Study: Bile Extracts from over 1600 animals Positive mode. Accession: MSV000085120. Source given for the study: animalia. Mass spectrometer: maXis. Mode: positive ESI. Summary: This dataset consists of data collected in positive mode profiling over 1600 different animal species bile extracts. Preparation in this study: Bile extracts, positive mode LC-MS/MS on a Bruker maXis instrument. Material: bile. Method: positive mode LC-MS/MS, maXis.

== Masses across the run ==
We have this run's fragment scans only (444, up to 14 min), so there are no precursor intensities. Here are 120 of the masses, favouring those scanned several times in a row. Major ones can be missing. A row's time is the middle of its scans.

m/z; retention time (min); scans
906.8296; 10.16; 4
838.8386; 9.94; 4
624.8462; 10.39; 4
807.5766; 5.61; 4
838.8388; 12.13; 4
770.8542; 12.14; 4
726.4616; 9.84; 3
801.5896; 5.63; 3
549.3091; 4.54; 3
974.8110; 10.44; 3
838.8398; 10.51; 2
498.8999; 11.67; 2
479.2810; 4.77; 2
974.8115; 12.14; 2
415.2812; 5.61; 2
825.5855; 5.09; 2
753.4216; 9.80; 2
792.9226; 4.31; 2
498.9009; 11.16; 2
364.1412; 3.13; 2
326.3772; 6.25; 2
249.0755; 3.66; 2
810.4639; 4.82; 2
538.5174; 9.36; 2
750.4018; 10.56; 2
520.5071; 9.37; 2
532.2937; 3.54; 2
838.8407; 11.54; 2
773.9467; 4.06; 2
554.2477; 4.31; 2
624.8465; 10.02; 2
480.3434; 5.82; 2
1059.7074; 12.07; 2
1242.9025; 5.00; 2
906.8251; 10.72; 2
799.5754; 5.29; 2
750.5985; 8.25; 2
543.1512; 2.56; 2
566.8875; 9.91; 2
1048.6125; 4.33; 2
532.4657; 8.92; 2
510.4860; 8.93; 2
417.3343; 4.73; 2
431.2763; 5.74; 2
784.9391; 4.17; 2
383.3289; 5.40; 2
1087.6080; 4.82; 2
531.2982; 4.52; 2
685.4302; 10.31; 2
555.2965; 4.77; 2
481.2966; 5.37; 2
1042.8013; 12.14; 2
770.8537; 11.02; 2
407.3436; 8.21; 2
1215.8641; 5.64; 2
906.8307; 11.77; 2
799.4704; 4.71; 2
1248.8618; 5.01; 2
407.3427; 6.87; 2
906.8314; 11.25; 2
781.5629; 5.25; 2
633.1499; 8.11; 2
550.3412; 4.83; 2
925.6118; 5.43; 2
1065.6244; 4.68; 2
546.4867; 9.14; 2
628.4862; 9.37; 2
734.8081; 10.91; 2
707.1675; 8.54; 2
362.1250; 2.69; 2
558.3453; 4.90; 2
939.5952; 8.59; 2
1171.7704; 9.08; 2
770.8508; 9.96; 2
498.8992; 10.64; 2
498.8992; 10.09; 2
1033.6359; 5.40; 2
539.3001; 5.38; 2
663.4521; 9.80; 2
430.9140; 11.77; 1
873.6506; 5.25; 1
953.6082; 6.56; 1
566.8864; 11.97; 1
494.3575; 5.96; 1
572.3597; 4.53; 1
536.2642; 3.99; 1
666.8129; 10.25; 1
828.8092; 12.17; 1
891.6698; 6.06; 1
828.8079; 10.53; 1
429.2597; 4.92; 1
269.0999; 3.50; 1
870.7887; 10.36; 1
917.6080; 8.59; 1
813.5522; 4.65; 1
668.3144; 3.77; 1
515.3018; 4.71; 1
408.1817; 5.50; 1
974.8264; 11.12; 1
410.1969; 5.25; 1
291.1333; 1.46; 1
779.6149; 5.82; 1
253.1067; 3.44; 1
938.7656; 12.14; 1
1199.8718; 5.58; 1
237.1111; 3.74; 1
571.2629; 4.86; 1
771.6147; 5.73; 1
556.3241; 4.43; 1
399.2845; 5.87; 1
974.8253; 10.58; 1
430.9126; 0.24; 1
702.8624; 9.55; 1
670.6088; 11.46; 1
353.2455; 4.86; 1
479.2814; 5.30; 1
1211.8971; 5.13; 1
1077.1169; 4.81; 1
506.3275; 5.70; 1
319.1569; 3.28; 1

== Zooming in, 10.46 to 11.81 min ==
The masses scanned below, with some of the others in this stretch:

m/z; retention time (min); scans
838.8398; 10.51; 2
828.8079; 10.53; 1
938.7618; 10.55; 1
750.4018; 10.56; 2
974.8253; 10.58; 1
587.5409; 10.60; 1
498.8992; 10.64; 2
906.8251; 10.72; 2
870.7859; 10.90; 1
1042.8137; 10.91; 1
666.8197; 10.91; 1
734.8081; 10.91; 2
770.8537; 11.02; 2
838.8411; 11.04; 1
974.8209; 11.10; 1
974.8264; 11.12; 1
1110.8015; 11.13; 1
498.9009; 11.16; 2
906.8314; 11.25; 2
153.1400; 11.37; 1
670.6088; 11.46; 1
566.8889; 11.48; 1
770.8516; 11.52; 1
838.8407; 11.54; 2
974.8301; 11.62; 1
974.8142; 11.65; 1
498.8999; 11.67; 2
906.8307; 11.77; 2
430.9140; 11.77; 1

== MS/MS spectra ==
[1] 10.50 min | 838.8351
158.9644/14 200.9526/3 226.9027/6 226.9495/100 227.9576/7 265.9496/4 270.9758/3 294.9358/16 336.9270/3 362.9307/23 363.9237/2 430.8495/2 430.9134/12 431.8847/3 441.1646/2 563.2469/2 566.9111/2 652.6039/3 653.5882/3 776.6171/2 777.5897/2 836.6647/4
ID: Likely salt cluster ion.

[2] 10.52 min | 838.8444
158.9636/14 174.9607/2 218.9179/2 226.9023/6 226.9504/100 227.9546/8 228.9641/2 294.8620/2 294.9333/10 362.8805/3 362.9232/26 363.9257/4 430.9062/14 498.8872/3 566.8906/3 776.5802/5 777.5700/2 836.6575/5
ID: Likely salt cluster ion.

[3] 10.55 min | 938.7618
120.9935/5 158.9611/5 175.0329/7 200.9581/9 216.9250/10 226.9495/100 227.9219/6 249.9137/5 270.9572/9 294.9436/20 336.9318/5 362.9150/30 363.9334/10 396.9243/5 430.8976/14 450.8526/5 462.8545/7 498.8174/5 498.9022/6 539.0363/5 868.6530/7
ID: Reads as salt cluster ion (C10H17O27P2Na10K2+). A better scan would help confirm this.

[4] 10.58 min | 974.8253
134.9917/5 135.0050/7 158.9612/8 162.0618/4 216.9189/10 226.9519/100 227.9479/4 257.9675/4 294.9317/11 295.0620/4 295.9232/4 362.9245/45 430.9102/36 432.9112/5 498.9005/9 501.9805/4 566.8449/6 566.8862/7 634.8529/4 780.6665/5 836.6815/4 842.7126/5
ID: Tentative composition C63H108NO6+. A better scan would help confirm this. Some main peaks are unassigned, so the spectrum may be mixed.

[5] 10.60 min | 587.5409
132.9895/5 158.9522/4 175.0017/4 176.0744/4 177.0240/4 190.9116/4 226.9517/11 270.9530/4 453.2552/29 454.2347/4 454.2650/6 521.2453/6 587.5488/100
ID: Likely inorganic or metal-containing ion. A better scan would help confirm this.

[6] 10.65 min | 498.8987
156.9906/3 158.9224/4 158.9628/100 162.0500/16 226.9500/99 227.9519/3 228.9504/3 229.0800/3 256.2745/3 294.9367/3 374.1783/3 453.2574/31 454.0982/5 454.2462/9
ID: Likely salt cluster ion. A better scan would help confirm this.

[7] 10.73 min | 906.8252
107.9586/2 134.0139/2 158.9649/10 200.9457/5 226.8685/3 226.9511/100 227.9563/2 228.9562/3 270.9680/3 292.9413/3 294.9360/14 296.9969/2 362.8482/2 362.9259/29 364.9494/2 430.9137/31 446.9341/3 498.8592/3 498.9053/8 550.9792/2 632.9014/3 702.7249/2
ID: Likely salt cluster ion.

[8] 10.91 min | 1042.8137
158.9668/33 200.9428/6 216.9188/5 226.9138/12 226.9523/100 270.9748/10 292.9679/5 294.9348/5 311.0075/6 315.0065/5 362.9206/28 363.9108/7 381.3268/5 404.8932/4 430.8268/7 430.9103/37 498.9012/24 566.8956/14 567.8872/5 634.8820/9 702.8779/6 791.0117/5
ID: Tentative composition C64H109NNaO8+. Another ion of the same compound would help confirm this. Some main peaks are unassigned, so the spectrum may be mixed.

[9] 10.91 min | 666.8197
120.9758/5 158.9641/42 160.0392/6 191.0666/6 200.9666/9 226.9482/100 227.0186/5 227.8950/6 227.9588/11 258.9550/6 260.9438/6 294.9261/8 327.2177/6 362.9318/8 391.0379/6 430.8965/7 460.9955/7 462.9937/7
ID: Likely inorganic or metal-containing ion.

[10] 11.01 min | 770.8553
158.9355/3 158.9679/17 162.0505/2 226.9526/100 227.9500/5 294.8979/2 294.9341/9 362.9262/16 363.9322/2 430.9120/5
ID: Likely salt cluster ion. A better scan would help confirm this.

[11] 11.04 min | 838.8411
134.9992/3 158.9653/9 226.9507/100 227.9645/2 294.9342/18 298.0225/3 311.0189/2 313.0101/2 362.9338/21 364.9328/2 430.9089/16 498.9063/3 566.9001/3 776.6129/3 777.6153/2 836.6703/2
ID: Likely salt cluster ion.

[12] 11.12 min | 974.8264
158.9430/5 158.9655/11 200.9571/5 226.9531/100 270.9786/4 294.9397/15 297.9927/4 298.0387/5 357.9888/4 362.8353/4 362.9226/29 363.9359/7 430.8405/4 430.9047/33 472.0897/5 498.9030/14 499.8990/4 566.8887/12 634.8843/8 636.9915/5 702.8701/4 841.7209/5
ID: Tentative composition C63H108NO6+. A better scan would help confirm this. Some main peaks are unassigned, so the spectrum may be mixed.

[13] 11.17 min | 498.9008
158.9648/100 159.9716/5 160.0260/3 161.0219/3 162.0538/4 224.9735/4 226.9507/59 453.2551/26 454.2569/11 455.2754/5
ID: Likely salt cluster ion. A better scan would help confirm this.

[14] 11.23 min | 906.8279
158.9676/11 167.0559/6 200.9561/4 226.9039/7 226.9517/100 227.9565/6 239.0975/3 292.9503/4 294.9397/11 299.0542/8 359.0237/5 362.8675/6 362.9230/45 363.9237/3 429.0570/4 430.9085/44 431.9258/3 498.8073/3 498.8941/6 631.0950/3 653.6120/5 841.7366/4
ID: Likely salt cluster ion.

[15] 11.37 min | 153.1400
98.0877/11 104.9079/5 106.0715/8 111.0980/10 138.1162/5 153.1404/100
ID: Tentative composition C9H17N2+. A better scan would help confirm this.

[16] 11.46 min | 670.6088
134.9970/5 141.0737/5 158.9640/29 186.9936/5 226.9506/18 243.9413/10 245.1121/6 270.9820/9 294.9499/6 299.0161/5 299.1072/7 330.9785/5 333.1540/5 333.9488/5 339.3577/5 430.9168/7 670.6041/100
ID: Likely inorganic or metal-containing ion. A better scan would help confirm this.

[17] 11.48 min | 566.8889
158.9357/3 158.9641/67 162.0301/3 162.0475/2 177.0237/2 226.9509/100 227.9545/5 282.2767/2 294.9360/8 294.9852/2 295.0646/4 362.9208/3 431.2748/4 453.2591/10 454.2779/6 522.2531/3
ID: Likely salt cluster ion.

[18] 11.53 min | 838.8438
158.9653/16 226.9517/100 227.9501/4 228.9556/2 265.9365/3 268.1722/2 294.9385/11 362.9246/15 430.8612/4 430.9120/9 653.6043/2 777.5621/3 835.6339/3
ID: Likely salt cluster ion.

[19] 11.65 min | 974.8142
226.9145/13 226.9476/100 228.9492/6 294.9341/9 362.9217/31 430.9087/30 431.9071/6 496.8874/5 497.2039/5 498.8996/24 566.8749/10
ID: Tentative composition C63H108NO6+. A better scan would help confirm this. Some main peaks are unassigned, so the spectrum may be mixed.

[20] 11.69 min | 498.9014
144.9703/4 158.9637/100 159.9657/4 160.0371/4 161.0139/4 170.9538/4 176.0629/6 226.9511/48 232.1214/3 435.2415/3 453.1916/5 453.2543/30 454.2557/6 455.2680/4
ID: Likely salt cluster ion. A better scan would help confirm this.

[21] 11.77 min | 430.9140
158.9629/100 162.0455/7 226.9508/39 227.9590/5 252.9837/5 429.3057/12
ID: Likely salt cluster ion.

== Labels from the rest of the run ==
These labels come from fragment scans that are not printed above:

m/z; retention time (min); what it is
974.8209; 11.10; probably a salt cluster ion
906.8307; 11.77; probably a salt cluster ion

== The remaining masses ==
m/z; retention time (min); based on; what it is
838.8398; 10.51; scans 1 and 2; probably a salt cluster ion
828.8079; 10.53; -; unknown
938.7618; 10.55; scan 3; probably a salt cluster ion
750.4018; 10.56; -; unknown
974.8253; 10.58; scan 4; tentatively C63H108NO6+ (the spectrum may be mixed)
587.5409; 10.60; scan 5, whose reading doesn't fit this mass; unknown
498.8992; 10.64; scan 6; probably a salt cluster ion
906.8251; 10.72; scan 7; probably a salt cluster ion
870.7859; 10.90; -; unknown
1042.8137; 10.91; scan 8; tentatively C64H109NNaO8+ (the spectrum may be mixed)
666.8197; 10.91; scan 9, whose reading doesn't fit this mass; unknown
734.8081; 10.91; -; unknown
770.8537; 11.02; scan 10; probably a salt cluster ion
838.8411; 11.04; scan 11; probably a salt cluster ion
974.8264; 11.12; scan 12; tentatively C63H108NO6+ (the spectrum may be mixed)
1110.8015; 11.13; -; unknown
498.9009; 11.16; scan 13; probably a salt cluster ion
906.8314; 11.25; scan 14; probably a salt cluster ion
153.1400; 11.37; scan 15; tentatively C9H17N2+
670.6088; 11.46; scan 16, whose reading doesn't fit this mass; unknown
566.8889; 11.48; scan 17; probably a salt cluster ion
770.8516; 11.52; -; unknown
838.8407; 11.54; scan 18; probably a salt cluster ion
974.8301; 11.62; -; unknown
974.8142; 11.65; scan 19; tentatively C63H108NO6+ (the spectrum may be mixed)
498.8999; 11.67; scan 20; probably a salt cluster ion
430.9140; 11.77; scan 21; probably a salt cluster ion